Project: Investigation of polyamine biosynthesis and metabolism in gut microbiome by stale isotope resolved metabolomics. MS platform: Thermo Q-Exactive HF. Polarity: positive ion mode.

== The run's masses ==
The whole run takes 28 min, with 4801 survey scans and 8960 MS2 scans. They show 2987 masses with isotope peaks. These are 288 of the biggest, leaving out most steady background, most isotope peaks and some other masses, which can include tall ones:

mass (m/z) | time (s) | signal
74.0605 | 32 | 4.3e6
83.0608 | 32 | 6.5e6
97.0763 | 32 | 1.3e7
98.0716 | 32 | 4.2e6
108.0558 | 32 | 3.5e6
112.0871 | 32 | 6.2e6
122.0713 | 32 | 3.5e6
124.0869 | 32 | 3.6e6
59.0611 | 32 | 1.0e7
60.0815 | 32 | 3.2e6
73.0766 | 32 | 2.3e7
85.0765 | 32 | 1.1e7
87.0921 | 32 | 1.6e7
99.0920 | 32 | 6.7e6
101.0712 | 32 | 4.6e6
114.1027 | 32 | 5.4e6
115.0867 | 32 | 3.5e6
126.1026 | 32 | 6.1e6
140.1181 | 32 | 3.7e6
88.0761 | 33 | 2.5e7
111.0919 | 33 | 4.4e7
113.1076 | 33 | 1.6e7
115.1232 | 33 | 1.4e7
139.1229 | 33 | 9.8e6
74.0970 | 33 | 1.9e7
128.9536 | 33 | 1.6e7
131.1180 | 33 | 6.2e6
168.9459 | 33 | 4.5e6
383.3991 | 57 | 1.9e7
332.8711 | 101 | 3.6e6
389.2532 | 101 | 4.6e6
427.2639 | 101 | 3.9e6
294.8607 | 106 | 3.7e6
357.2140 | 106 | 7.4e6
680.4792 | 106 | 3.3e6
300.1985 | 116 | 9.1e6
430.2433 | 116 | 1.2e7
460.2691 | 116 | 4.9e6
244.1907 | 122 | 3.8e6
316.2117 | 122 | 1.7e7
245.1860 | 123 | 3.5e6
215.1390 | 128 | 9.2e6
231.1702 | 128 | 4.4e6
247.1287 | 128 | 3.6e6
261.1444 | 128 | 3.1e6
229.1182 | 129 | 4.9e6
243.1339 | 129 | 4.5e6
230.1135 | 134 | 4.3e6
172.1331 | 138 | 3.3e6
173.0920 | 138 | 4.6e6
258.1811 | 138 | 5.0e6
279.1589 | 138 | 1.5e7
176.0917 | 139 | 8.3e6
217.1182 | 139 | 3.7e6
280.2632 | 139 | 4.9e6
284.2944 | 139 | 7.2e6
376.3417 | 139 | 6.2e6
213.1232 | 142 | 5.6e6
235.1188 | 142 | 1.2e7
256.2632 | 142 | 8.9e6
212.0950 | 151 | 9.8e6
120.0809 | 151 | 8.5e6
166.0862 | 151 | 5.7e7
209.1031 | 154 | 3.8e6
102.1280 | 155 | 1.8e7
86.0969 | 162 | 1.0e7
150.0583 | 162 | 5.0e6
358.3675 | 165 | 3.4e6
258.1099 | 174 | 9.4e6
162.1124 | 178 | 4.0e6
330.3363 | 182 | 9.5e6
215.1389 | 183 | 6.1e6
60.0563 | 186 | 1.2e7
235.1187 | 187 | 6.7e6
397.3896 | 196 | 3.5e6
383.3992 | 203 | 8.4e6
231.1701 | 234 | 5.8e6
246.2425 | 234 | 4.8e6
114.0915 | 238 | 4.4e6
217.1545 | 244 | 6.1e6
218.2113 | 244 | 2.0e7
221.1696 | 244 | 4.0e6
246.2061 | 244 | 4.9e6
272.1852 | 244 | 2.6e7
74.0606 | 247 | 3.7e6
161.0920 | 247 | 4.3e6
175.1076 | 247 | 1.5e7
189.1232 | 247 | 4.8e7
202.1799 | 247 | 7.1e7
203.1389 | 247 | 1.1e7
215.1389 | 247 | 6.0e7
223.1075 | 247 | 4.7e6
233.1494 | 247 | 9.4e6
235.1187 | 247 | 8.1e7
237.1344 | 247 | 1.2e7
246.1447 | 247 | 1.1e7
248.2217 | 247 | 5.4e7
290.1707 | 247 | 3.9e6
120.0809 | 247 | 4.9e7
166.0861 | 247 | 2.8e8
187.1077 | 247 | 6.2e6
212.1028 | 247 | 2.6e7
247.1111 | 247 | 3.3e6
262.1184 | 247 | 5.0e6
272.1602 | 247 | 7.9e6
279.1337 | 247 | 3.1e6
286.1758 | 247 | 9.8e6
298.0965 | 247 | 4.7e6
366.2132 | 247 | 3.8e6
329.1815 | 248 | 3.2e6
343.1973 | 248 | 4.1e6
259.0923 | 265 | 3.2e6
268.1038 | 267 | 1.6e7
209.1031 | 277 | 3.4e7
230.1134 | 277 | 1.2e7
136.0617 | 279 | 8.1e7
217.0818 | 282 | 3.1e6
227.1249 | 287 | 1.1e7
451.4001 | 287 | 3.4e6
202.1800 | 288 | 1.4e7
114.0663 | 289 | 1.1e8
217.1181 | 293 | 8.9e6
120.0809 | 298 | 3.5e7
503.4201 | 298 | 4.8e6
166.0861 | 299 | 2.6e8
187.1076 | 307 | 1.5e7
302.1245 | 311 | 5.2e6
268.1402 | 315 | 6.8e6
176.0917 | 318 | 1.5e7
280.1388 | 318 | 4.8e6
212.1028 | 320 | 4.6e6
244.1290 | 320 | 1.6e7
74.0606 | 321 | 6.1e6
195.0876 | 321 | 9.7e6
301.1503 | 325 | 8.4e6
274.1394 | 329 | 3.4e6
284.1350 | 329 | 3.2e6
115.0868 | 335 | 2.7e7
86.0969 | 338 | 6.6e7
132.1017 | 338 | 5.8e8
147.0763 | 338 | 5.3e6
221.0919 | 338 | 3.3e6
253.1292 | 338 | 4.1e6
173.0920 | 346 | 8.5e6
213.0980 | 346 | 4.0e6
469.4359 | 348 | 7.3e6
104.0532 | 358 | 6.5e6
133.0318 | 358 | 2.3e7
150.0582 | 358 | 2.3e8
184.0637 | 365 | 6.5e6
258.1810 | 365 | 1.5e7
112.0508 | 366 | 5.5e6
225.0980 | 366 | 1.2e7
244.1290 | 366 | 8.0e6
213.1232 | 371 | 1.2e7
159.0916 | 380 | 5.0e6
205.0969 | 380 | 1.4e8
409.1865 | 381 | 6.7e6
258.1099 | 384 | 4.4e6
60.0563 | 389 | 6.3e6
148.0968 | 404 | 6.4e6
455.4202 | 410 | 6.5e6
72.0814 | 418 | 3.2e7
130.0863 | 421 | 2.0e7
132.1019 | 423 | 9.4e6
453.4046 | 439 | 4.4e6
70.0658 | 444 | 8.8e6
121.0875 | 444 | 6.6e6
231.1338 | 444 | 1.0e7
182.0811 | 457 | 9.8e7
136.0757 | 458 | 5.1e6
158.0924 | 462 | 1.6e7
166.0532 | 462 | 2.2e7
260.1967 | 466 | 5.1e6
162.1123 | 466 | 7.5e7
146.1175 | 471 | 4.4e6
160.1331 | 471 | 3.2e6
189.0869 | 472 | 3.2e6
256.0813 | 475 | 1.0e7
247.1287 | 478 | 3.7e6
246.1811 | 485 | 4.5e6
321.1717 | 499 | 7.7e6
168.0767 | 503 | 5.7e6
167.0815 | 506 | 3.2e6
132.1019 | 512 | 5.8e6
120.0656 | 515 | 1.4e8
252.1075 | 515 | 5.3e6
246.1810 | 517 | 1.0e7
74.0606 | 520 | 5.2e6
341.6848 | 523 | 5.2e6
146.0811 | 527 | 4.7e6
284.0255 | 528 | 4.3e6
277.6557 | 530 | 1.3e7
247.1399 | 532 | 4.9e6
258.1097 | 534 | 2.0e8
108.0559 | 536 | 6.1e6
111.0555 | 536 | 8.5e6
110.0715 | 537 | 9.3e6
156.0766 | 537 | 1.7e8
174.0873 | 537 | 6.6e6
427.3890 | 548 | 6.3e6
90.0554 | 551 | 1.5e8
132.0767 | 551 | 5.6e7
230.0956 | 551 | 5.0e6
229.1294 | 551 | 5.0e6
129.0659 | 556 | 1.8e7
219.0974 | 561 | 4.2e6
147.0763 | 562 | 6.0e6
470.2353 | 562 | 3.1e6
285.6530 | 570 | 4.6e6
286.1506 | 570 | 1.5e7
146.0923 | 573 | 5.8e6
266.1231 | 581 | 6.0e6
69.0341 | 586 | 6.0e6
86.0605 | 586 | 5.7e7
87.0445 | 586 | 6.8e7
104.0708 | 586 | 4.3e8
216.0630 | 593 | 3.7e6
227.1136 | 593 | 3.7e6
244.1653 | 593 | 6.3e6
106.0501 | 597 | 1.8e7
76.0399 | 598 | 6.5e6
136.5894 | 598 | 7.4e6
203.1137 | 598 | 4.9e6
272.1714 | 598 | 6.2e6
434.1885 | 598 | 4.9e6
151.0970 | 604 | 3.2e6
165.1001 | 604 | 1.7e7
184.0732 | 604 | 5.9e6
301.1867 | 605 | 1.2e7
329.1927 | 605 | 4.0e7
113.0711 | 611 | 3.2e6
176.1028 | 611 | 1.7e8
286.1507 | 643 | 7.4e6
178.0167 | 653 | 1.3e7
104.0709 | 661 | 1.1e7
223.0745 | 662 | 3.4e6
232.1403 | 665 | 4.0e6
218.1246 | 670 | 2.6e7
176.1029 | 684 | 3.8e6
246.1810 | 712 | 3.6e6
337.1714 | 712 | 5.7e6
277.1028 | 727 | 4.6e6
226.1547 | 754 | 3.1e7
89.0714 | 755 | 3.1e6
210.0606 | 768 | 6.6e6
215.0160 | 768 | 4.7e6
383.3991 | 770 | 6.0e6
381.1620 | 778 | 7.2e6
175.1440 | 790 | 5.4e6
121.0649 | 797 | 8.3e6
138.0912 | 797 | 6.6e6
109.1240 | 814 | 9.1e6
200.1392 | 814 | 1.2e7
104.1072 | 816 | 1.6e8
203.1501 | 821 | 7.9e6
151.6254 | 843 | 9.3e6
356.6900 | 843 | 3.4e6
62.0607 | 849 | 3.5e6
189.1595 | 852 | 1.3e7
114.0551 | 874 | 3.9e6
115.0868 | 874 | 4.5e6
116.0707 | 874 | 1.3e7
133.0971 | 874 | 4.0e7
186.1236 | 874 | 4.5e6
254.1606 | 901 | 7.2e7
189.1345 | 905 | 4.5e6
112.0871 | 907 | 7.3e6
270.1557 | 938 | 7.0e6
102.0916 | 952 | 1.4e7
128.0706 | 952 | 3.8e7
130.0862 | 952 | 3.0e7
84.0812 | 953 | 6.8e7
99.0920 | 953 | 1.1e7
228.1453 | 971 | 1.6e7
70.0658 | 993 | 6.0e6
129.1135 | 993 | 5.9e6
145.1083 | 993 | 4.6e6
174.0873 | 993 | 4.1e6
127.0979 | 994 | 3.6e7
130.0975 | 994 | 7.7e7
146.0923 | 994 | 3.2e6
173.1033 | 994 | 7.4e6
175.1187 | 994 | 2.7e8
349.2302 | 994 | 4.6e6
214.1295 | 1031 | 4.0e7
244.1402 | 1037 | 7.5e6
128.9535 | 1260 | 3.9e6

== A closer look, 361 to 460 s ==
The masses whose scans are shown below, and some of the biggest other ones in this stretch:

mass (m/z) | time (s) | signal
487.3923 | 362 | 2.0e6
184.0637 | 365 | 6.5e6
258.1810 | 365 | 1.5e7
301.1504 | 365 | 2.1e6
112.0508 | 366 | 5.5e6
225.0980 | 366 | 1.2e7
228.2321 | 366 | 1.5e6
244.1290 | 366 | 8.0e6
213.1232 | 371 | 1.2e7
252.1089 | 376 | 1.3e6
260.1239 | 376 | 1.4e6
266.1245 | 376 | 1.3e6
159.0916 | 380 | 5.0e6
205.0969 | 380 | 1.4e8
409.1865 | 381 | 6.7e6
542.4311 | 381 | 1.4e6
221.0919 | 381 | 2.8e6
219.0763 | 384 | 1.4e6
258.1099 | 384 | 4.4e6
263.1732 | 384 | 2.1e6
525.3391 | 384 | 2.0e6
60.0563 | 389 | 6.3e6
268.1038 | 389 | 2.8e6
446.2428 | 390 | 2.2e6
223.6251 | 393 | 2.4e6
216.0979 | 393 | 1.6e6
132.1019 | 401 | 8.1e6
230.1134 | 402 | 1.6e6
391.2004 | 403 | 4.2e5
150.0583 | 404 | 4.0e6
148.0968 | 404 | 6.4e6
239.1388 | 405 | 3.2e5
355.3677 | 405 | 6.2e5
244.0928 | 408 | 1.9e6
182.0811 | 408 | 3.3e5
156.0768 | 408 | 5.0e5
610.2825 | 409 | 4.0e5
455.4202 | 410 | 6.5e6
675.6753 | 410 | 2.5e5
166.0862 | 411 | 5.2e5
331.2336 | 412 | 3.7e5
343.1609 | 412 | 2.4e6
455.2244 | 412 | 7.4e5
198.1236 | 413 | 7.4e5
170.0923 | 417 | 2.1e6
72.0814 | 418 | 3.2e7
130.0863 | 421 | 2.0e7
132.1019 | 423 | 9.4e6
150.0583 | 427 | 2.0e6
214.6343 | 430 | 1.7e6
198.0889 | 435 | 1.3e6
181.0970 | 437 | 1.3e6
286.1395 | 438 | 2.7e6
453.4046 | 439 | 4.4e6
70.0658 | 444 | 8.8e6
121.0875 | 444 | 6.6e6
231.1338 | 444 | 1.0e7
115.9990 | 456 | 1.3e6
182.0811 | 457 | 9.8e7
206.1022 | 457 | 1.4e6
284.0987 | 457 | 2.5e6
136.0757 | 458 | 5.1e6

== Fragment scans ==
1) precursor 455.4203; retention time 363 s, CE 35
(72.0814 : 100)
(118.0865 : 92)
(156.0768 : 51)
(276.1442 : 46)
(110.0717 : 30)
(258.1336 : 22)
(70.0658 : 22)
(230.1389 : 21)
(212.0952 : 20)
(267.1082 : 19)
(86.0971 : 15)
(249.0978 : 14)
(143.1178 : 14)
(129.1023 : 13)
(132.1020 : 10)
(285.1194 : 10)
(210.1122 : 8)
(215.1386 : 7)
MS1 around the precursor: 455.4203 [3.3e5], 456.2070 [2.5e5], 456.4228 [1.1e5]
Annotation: Small ions: 156.0768 C6H10N3O2+, 143.1178 C7H15N2O+, 132.1020 C6H14NO2+, 129.1023 C6H13N2O+, 118.0865 C5H12NO2+, 110.0717 C5H8N3+, 86.0971 C5H12N+, 72.0814 C4H10N+, 70.0658 C4H8N+. Often a marker: 110.0717 (histidine immonium), 86.0971 (leucine or isoleucine immonium), 70.0658 (proline immonium); isomers are possible.

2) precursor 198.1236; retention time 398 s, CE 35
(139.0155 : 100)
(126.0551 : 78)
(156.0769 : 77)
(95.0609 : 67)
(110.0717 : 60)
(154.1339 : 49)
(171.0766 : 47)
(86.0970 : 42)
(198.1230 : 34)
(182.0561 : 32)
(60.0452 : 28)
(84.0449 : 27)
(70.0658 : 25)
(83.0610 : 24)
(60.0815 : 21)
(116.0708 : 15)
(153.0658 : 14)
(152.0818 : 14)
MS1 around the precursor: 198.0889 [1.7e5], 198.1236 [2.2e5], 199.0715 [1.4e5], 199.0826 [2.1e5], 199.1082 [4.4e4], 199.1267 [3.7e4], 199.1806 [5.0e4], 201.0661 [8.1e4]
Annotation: Ion formula C9H16N3O2+; adduct and structure open. Confidence 0.98.
Peaks:
  198.1230 C9H16N3O2+ (precursor)
  156.0769 C6H10N3O2+ (loss of C3H6)
  154.1339 C8H16N3+ (loss of CO2)
  153.0658 C7H9N2O2+ (loss of C2H7N)
  152.0818 C7H10N3O+ (loss of C2H6O)
  126.0551 C6H8NO2+ (loss of C3H8N2)
  116.0708 C5H10NO2+ (loss of C4H6N2)
  110.0717 C5H8N3+ (loss of C4H8O2)
  95.0609 C5H7N2+
  86.0970 C5H12N+
  84.0449 C4H6NO+
  83.0610 C4H7N2+
  70.0658 C4H8N+
  60.0815 C3H10N+
  60.0452 C2H6NO+

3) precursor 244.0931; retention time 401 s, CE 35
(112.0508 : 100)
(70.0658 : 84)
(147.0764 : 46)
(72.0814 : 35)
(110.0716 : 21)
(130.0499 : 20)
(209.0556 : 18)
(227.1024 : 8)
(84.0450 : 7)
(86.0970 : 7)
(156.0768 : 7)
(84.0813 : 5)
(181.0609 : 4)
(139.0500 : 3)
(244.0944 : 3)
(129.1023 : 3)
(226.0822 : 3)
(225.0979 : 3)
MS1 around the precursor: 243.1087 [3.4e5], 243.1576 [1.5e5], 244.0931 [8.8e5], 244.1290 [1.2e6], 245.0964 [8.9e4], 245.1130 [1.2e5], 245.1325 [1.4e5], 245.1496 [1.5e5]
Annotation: Losses from the precursor: C5H8O4 to 112.0508. Ranked ion formulas (unconfirmed): C9H14N3O5+, score 0.84. If right, neutral C9H13N3O5, [M+H]+. If C9H14N3O5+: assigned ions: 209.0556 C9H9N2O4+, 156.0768 C6H10N3O2+, 147.0764 C5H11N2O3+, 130.0499 C5H8NO3+, 112.0508 C4H6N3O+, 110.0716 C5H8N3+, 86.0970 C5H12N+, 84.0813 C5H10N+, 84.0450 C4H6NO+, 72.0814 C4H10N+, 70.0658 C4H8N+. The spectrum may be mixed.

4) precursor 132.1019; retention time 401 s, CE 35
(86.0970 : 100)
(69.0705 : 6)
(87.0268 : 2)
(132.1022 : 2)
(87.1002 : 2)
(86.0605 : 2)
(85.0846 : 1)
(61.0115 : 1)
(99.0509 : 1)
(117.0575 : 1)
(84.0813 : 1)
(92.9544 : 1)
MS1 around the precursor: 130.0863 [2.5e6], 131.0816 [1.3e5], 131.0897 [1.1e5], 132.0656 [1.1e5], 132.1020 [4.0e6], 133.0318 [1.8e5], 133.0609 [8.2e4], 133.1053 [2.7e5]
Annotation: [M+H]+ of C6H13NO2; a weak lead is Isoleucine, CCC(C)C(N)C(=O)O or something close to it. Confidence 0.53.
Peaks:
  132.1022 C6H14NO2+ (precursor)
  86.0970 C5H12N+ (loss of CH2O2)
  69.0705 C5H9+ (loss of CH5NO2)
Chance of each structure for C6H13NO2 [M+H]+:
  Isoleucine, CCC(C)C(N)C(=O)O: 0.42
  Leucine, CC(C)CC(N)C(=O)O: 0.09
  Norleucine, CCCCC(N)C(=O)O: 0.03
  not listed: 0.46

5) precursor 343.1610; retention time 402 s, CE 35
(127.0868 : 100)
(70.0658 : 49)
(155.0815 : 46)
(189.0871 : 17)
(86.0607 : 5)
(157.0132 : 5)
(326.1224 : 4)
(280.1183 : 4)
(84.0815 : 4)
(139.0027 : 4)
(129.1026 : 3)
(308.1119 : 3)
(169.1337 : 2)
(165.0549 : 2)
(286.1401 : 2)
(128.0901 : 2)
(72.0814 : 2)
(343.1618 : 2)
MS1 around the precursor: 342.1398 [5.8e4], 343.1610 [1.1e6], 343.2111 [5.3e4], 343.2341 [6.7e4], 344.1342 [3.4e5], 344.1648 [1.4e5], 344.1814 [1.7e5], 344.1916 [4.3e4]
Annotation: C14H23N4O6+; most likely C14H22N4O6 as [M+H]+. No structure assigned. Confidence 0.99. Likely class: Carboxylic acids and derivatives.
Peaks:
  343.1618 C14H23N4O6+ (precursor)
  189.0871 C7H13N2O4+
  157.0132 C6H5O5+
  155.0815 C7H11N2O2+
  127.0868 C6H11N2O+
  86.0607 C4H8NO+
  70.0658 C4H8N+
Chance of each structure for C14H22N4O6 [M+H]+:
  NCC(=O)N1CCCC1C(=O)N1CC(O)CC1C(=O)NCC(=O)O (in silico): 0.20
  not listed: 0.80

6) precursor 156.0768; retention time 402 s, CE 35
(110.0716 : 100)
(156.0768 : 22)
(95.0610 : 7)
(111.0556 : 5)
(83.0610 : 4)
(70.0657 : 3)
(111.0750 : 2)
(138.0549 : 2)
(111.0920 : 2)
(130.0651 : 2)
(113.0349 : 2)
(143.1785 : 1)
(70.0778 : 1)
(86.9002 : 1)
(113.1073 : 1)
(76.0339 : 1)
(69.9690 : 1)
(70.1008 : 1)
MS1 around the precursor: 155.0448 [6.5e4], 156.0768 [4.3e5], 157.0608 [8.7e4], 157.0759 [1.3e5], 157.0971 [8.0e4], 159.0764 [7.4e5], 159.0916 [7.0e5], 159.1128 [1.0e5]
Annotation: Likely histidine, NC(Cc1c[nH]cn1)C(=O)O or a close isomer (C6H9N3O2, [M+H]+). Confidence 0.80. Likely class: Carboxylic acids and derivatives.
Peaks:
  156.0768 C6H10N3O2+ (precursor)
  111.0556 C5H7N2O+ (loss of CH3NO)
  110.0716 C5H8N3+ (loss of CH2O2)
  95.0610 C5H7N2+ (loss of CH3NO2)
Chance of each structure for C6H9N3O2 [M+H]+:
  histidine, NC(Cc1c[nH]cn1)C(=O)O: 0.44
  not listed: 0.56

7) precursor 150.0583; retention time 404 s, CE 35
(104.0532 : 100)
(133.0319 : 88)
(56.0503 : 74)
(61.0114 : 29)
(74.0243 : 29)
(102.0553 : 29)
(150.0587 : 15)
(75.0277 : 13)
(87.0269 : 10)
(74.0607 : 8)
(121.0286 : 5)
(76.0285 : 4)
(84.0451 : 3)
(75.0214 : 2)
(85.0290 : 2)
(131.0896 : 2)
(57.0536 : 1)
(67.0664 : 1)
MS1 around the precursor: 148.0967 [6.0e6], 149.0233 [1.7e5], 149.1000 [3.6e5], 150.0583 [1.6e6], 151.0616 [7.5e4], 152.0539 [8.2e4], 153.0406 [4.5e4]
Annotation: [M+H]+ of Methionine (C5H11NO2S); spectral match. CSCCC(N)C(=O)O.
Peaks:
  150.0587 C5H12NO2S+ (precursor)
  133.0319 C5H9O2S+ (loss of NH3)
  104.0532 C4H10NS+ (loss of CH2O2)
  102.0553 C4H8NO2+ (loss of CH4S)
  87.0269 C4H7S+ (loss of CH5NO2)
  85.0290 C4H5O2+
  84.0451 C4H6NO+
  74.0607 C3H8NO+ (loss of C2H4OS)
  74.0243 C2H4NO2+ (loss of C3H8S)
  61.0114 C2H5S+ (loss of C3H7NO2)
  56.0503 C3H6N+ (loss of C2H6O2S)

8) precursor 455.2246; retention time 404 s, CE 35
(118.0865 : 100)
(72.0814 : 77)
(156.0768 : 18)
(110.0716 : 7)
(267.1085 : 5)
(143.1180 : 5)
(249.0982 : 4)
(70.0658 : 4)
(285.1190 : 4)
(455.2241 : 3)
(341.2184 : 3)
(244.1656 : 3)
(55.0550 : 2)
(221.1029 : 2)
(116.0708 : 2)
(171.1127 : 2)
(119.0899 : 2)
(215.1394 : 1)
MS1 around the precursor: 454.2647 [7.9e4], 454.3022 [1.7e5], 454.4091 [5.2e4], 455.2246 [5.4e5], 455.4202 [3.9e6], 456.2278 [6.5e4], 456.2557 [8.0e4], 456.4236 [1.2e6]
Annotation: Tentative composition C19H31N6O7+. Another ion of the same compound would help confirm this. Confidence 0.87. The spectrum may be mixed.
Peaks:
  455.2241 C19H31N6O7+ (precursor)
  267.1085 C11H15N4O4+
  156.0768 C6H10N3O2+
  143.1180 C7H15N2O+
  118.0865 C5H12NO2+
  110.0716 C5H8N3+
  72.0814 C4H10N+

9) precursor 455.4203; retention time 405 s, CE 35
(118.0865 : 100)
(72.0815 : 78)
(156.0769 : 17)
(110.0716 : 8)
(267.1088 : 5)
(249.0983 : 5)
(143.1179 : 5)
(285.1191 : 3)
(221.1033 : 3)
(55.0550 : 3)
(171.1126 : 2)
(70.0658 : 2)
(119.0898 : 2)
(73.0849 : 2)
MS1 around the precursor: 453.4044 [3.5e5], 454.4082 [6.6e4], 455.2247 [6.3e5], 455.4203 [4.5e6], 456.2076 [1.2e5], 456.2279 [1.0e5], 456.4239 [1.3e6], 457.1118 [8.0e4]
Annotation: Ranked ion formulas (unconfirmed): C27H55N2O3+, score 0.88. If right, neutral C27H54N2O3, [M+H]+. If C27H55N2O3+: peaks explained: 143.1179 C7H15N2O+, 118.0865 C5H12NO2+, 72.0815 C4H10N+.

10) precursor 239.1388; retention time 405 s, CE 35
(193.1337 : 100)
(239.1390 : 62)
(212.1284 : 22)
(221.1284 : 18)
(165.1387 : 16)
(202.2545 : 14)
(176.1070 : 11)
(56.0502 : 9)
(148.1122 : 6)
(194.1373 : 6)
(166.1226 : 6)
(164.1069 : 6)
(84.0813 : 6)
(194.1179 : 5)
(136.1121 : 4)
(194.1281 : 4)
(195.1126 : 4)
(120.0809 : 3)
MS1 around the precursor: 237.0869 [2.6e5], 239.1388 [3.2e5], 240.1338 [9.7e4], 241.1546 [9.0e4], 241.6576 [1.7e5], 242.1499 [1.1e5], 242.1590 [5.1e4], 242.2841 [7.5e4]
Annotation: Ion formula C12H19N2O3+; adduct and structure open. Confidence 0.98.
Peaks:
  239.1390 C12H19N2O3+ (precursor)
  221.1284 C12H17N2O2+ (loss of H2O)
  212.1284 C11H18NO3+ (loss of HCN)
  194.1179 C11H16NO2+ (loss of CH3NO)
  193.1337 C11H17N2O+ (loss of CH2O2)
  176.1070 C11H14NO+ (loss of CH5NO2)
  166.1226 C10H16NO+ (loss of C2H3NO2)
  165.1387 C10H17N2+ (loss of C2H2O3)
  164.1069 C10H14NO+ (loss of C2H5NO2)
  148.1122 C10H14N+ (loss of C2H5NO3)
  136.1121 C9H14N+
  84.0813 C5H10N+
  56.0502 C3H6N+
Chance of each structure for C12H18N2O3 [M+H]+:
  O=C(O)C1C2CNCC(C2)C2CCCC(=O)N21: 0.04
  2-amino-6-(2-formyl-5-methylpyrrol-1-yl)hexanoic acid, Cc1ccc(C=O)n1CCCCC(N)C(=O)O (in silico): 0.04
  O=C(O)C1CC2(CN1)CC1(CCCC1)NC2=O: 0.03
  not listed: 0.89

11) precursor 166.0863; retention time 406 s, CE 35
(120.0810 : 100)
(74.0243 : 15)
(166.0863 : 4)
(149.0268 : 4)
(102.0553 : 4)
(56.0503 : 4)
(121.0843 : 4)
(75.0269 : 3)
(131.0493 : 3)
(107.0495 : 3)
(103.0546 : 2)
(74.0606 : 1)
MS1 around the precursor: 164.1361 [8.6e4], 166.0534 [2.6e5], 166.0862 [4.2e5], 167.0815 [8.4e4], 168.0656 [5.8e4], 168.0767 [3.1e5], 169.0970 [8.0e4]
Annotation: Ion formula C9H12NO2+; adduct and structure open. Confidence 1.00. Likely class: Carboxylic acids and derivatives.
Peaks:
  166.0863 C9H12NO2+ (precursor)
  120.0810 C8H10N+ (loss of CH2O2)
  74.0243 C2H4NO2+ (loss of C7H8)

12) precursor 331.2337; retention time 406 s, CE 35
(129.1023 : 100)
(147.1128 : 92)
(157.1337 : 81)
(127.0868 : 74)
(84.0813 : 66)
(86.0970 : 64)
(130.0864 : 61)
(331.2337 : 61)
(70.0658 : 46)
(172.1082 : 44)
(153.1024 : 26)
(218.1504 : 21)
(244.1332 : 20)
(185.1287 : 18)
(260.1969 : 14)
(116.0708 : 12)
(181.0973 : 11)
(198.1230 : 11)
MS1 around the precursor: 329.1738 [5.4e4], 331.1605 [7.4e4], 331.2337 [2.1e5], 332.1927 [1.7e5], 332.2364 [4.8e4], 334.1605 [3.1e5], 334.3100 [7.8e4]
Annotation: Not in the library, but it fragments like isoleucylisoleucyllysine (CCC(C)C(N)C(=O)NC(C(=O)NC(CCCCN)C(=O)O)C(C)CC) offset by -42.0470 = -C3H6. That gives C15H30N4O4 ([M+H]+). Treat the relationship as a lead only.
Peaks:
  331.2337 C15H31N4O4+ (precursor)
  260.1969 C12H26N3O3+ (loss of C3H5NO)
  218.1504 C9H20N3O3+
  185.1287 C9H17N2O2+
  157.1337 C8H17N2O+
  147.1128 C6H15N2O2+
  130.0864 C6H12NO2+
  129.1023 C6H13N2O+
  116.0708 C5H10NO2+
  86.0970 C5H12N+
  84.0813 C5H10N+
  70.0658 C4H8N+

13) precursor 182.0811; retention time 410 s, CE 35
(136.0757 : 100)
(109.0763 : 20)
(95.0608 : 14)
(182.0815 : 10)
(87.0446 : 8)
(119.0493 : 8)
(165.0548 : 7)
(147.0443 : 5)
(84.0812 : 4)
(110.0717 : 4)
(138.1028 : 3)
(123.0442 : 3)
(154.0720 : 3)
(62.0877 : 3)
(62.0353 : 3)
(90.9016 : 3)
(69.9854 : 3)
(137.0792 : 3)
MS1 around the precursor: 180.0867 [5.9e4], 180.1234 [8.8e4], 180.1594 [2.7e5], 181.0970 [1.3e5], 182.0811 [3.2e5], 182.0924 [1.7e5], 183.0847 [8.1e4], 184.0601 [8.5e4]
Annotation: C9H12NO3+; most likely C9H11NO3 as [M+H]+. No structure assigned. Confidence 0.88.
Peaks:
  182.0815 C9H12NO3+ (precursor)
  165.0548 C9H9O3+ (loss of NH3)
  147.0443 C9H7O2+ (loss of H2O + NH3)
  136.0757 C8H10NO+ (loss of CH2O2)
  119.0493 C8H7O+ (loss of CH5NO2)
  87.0446 C4H7O2+ (loss of C5H5NO)
  84.0812 C5H10N+ (loss of C4H2O3)
Chance of each structure for C9H11NO3 [M+H]+:
  o-Tyrosine, NC(Cc1ccccc1O)C(=O)O: 0.39
  3-Hydroxyphenylalanine, NC(Cc1cccc(O)c1)C(=O)O: 0.06
  Tyrosine, NC(Cc1ccc(O)cc1)C(=O)O: 0.04
  not listed: 0.51

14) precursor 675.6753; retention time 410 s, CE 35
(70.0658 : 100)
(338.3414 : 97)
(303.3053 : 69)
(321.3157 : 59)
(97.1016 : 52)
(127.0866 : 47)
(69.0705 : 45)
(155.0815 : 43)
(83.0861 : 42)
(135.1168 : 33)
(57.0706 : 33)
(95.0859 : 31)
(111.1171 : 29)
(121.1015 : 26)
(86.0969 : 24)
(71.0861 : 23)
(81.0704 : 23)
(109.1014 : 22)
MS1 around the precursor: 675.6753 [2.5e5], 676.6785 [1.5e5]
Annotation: A weak lead: FA 22:1 amide, C22H43NO, [2M+H]+. Another ion of the same compound would help confirm this. Confidence 0.84.
Peaks:
  338.3414 C22H44NO+
  321.3157 C22H41O+
  303.3053 C22H39+
  155.0815 C7H11N2O2+
  135.1168 C10H15+
  127.0866 C6H11N2O+
  121.1015 C9H13+
  111.1171 C8H15+
  109.1014 C8H13+
  97.1016 C7H13+
  95.0859 C7H11+
  86.0969 C5H12N+
  83.0861 C6H11+
  81.0704 C6H9+
  71.0861 C5H11+
  70.0658 C4H8N+
  69.0705 C5H9+
  57.0706 C4H9+

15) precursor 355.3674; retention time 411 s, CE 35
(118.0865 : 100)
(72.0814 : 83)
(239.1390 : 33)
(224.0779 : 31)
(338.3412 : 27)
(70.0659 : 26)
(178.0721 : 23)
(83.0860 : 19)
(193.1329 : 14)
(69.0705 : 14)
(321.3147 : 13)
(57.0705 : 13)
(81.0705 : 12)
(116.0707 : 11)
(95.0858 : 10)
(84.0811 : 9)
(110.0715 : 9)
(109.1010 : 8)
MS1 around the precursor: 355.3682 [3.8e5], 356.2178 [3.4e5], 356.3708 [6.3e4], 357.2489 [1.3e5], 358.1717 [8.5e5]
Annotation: C22H47N2O+; most likely C22H46N2O as [M+H]+. No structure assigned. Some main peaks are unassigned, so the spectrum may be mixed.

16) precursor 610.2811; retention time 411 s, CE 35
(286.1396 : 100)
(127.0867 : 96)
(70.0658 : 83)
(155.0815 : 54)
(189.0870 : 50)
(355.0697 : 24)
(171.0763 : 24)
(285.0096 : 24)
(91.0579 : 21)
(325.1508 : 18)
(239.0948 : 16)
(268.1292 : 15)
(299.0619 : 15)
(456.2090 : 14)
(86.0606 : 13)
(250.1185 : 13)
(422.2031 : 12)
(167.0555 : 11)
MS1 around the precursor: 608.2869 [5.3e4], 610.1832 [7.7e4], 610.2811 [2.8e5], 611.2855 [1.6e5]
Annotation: [M+H]+ of C26H39N7O10; a weak lead is NCC(=O)N1CCCC1C(=O)N1CC(O)CC1C(=O)NCC(=O)N1CCCC1C(=O)N1CC(O)CC1C(=O)NCC(=O)O or something close to it. Confidence 0.51.
Peaks:
  456.2090 C19H30N5O8+
  286.1396 C12H20N3O5+
  268.1292 C12H18N3O4+
  250.1185 C12H16N3O3+
  239.0948 C15H13NO2+•
  189.0870 C7H13N2O4+
  171.0763 C7H11N2O3+
  167.0555 C5H11O6+
  155.0815 C7H11N2O2+
  127.0867 C6H11N2O+
  86.0606 C4H8NO+
  70.0658 C4H8N+
Chance of each structure for C26H39N7O10 [M+H]+:
  NCC(=O)N1CCCC1C(=O)N1CC(O)CC1C(=O)NCC(=O)N1CCCC1C(=O)N1CC(O)CC1C(=O)NCC(=O)O: 0.39
  not listed: 0.61

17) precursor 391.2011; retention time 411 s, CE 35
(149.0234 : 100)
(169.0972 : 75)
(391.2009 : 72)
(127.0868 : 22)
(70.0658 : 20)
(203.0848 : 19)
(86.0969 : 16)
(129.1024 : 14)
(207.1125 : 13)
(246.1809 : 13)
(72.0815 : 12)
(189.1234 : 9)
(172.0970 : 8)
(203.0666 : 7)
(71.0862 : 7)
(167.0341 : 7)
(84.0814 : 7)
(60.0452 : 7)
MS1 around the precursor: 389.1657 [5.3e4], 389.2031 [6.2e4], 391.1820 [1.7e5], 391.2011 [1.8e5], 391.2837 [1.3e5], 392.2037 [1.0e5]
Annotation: Small ions: 172.0970 C8H14NO3+, 169.0972 C8H13N2O2+, 129.1024 C6H13N2O+, 127.0868 C6H11N2O+, 86.0969 C5H12N+, 84.0814 C5H10N+, 72.0815 C4H10N+, 71.0862 C5H11+, 70.0658 C4H8N+. Often a marker: 86.0969 (leucine or isoleucine immonium), 70.0658 (proline immonium); isomers are possible. The spectrum may be mixed.

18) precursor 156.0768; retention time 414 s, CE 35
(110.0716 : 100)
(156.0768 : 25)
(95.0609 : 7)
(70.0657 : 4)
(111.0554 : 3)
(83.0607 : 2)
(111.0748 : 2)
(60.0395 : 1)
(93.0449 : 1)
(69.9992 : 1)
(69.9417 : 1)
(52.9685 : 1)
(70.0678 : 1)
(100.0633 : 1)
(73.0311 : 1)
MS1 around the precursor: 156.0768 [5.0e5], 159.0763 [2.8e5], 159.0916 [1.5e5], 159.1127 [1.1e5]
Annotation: Ion formula C6H10N3O2+; adduct and structure open. Confidence 1.00.
Peaks:
  156.0768 C6H10N3O2+ (precursor)
  110.0716 C5H8N3+ (loss of CH2O2)
  95.0609 C5H7N2+ (loss of CH3NO2)

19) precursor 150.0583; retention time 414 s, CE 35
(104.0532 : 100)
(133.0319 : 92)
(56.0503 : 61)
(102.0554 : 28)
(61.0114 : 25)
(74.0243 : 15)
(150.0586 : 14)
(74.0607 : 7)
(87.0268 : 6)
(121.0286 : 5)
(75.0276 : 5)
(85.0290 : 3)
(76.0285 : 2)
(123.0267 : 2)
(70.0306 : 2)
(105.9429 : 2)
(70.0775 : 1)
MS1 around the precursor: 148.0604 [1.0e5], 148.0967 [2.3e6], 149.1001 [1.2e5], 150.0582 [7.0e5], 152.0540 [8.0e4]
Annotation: Level 2: Methionine | C5H11NO2S | [M+H]+ | CSCCC(N)C(=O)O.
Peaks:
  150.0586 C5H12NO2S+ (precursor)
  133.0319 C5H9O2S+ (loss of NH3)
  104.0532 C4H10NS+ (loss of CH2O2)
  102.0554 C4H8NO2+ (loss of CH4S)
  87.0268 C4H7S+ (loss of CH5NO2)
  85.0290 C4H5O2+
  74.0607 C3H8NO+ (loss of C2H4OS)
  74.0243 C2H4NO2+ (loss of C3H8S)
  61.0114 C2H5S+ (loss of C3H7NO2)
  56.0503 C3H6N+ (loss of C2H6O2S)

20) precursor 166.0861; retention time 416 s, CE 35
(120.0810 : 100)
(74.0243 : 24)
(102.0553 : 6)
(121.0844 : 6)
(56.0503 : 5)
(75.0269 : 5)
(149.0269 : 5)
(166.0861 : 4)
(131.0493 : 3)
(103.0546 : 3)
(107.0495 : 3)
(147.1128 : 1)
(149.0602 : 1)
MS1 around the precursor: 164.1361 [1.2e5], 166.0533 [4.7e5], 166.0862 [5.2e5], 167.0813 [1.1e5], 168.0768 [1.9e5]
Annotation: Ion formula C9H12NO2+; adduct and structure open. Confidence 1.00.
Peaks:
  166.0861 C9H12NO2+ (precursor)
  120.0810 C8H10N+ (loss of CH2O2)
  102.0553 C4H8NO2+ (loss of C5H4)
  74.0243 C2H4NO2+ (loss of C7H8)
  56.0503 C3H6N+

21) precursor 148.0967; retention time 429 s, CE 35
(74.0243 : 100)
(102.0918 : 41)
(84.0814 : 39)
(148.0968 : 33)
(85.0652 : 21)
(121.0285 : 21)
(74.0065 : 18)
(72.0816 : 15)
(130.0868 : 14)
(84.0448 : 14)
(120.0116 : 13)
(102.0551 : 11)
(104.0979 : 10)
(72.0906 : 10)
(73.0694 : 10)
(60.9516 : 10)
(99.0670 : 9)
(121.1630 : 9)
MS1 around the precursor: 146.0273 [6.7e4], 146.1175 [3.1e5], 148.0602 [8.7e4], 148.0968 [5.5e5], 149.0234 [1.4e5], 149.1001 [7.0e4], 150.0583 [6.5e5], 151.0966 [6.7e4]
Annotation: Ion formula C6H14NO3+; adduct and structure open. Confidence 1.00.
Peaks:
  148.0968 C6H14NO3+ (precursor)
  130.0868 C6H12NO2+ (loss of H2O)
  102.0918 C5H12NO+ (loss of CH2O2)
  102.0551 C4H8NO2+ (loss of C2H6O)
  85.0652 C5H9O+ (loss of CH5NO2)
  84.0814 C5H10N+ (loss of CH2O2 + H2O)
  84.0448 C4H6NO+
  74.0243 C2H4NO2+ (loss of C4H10O)
  72.0816 C4H10N+ (loss of C2H4O3)

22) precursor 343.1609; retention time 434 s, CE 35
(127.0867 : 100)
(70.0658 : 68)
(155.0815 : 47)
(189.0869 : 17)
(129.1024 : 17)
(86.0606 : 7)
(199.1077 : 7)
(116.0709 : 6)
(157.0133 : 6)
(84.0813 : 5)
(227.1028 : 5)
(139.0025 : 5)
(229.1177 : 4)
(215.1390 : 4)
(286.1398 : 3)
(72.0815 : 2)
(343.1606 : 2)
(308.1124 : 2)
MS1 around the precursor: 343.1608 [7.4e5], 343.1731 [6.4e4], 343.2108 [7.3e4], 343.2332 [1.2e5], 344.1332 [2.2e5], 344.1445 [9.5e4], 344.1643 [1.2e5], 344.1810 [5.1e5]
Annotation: C14H23N4O6+; most likely C14H22N4O6 as [M+H]+. No structure assigned. Confidence 0.97.
Peaks:
  343.1606 C14H23N4O6+ (precursor)
  227.1028 C10H15N2O4+
  199.1077 C9H15N2O3+
  189.0869 C7H13N2O4+
  157.0133 C6H5O5+
  155.0815 C7H11N2O2+
  129.1024 C6H13N2O+
  127.0867 C6H11N2O+
  116.0709 C5H10NO2+
  86.0606 C4H8NO+
  84.0813 C5H10N+
  70.0658 C4H8N+
Chance of each structure for C14H22N4O6 [M+H]+:
  NCC(=O)N1CCCC1C(=O)N1CC(O)CC1C(=O)NCC(=O)O (in silico): 0.20
  not listed: 0.80

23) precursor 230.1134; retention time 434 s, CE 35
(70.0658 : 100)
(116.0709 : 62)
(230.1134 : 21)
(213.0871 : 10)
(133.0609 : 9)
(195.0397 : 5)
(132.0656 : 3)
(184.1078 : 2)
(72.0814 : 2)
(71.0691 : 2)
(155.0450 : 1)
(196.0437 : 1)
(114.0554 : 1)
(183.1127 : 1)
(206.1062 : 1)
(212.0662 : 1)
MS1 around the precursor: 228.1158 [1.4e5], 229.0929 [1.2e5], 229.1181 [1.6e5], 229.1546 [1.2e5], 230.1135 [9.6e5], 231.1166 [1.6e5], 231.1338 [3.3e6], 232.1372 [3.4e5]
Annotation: C9H16N3O4+; most likely C9H15N3O4 as [M+H]+. No structure assigned. Confidence 1.00. Likely class: Carboxylic acids and derivatives.
Peaks:
  230.1134 C9H16N3O4+ (precursor)
  213.0871 C9H13N2O4+ (loss of NH3)
  133.0609 C4H9N2O3+ (loss of C5H7NO)
  116.0709 C5H10NO2+
  70.0658 C4H8N+
Chance of each structure for C9H15N3O4 [M+H]+:
  prolylasparagine, NC(=O)CC(NC(=O)C1CCCN1)C(=O)O: 0.16
  not listed: 0.84

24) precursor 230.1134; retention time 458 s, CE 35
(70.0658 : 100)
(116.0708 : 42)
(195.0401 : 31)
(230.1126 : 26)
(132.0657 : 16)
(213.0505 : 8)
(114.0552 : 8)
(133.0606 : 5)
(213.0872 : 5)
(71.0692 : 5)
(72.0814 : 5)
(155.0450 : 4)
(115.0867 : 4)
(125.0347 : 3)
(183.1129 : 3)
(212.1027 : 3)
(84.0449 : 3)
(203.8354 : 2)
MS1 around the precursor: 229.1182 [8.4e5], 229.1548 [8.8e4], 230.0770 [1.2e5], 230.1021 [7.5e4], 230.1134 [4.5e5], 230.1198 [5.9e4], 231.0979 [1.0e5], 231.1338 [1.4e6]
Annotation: C9H16N3O4+; most likely C9H15N3O4 as [M+H]+. No structure assigned. Confidence 0.98.
Peaks:
  230.1126 C9H16N3O4+ (precursor)
  213.0872 C9H13N2O4+ (loss of NH3)
  155.0450 C6H7N2O3+ (loss of C3H9NO)
  133.0606 C4H9N2O3+ (loss of C5H7NO)
  132.0657 C5H10NO3+ (loss of C4H6N2O)
  116.0708 C5H10NO2+
  114.0552 C5H8NO2+
  72.0814 C4H10N+
  70.0658 C4H8N+
Chance of each structure for C9H15N3O4 [M+H]+:
  prolylasparagine, NC(=O)CC(NC(=O)C1CCCN1)C(=O)O: 0.16
  not listed: 0.84

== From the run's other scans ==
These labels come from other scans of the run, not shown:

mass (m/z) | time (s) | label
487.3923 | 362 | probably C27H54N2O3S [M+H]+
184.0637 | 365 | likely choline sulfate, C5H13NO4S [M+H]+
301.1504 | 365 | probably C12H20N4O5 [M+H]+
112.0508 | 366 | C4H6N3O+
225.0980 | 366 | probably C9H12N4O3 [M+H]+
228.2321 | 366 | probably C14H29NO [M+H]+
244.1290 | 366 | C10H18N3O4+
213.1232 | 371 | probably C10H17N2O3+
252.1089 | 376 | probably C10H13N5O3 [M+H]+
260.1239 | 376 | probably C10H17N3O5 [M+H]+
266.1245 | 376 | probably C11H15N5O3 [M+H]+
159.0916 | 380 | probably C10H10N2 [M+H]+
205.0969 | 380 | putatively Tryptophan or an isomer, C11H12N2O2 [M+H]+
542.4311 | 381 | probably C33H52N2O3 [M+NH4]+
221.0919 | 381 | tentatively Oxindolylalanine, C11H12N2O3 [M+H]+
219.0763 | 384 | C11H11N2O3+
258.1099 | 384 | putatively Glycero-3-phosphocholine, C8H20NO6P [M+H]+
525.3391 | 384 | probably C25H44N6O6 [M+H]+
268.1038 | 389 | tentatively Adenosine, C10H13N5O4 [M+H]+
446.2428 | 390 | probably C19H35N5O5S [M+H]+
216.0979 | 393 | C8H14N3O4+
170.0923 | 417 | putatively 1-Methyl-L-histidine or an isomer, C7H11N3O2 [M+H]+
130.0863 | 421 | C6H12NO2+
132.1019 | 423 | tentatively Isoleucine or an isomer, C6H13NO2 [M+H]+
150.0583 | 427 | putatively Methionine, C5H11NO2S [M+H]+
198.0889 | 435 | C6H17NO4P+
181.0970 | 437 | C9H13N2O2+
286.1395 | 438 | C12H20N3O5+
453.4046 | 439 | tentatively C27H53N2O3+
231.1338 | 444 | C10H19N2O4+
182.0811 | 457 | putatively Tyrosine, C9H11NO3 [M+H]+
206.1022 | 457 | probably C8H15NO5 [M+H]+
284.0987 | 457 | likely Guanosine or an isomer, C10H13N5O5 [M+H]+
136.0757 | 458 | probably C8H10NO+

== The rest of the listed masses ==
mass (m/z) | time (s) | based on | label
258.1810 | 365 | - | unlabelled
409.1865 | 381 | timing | probably [2M+H]+ of the molecule that gives 205.0969 (putatively Tryptophan or an isomer)
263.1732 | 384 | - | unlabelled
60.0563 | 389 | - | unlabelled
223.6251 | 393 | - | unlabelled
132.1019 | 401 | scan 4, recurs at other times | tentatively Isoleucine or an isomer, C6H13NO2 [M+H]+ (perhaps background, or a peak's tail)
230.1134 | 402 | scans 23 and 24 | probably C9H15N3O4 [M+H]+
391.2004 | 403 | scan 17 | unlabelled
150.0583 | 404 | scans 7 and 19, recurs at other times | putatively Methionine, C5H11NO2S [M+H]+ (perhaps background, or a peak's tail)
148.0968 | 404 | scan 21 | C6H14NO3+
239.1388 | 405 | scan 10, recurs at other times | C12H19N2O3+ (perhaps background, or a peak's tail)
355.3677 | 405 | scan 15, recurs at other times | probably C22H46N2O [M+H]+ (the spectrum may be mixed) (perhaps background, or a peak's tail)
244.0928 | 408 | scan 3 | unlabelled
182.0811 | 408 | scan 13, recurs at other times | probably C9H11NO3 [M+H]+ (perhaps background, or a peak's tail)
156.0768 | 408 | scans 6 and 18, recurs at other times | likely histidine or an isomer, C6H9N3O2 [M+H]+ (perhaps background, or a peak's tail)
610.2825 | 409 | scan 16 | tentatively NCC(=O)N1CCCC1C(=O)N1CC(O)CC1C(=O)NCC(=O)N1CCCC1C(=O)N1CC(O)CC1C(=O)NCC(=O)O or an isomer, C26H39N7O10 [M+H]+
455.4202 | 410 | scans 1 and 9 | unlabelled
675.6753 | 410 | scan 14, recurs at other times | tentatively FA 22:1 amide, C22H43NO [2M+H]+, usually a lab contaminant (perhaps background, or a peak's tail)
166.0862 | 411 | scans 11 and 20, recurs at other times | C9H12NO2+ (perhaps background, or a peak's tail)
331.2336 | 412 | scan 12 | probably C15H30N4O4 [M+H]+
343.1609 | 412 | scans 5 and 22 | probably C14H22N4O6 [M+H]+
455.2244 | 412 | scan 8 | tentatively C19H31N6O7+ (the spectrum may be mixed)
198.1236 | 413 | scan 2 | C9H16N3O2+
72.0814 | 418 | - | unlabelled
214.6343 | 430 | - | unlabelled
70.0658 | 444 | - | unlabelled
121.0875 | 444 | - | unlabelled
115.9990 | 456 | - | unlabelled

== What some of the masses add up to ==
- At 380 s, 2 masses probably come from one molecule, putatively Tryptophan or an isomer (C11H12N2O2): 205.0969 [M+H]+ and 409.1865 [2M+H]+.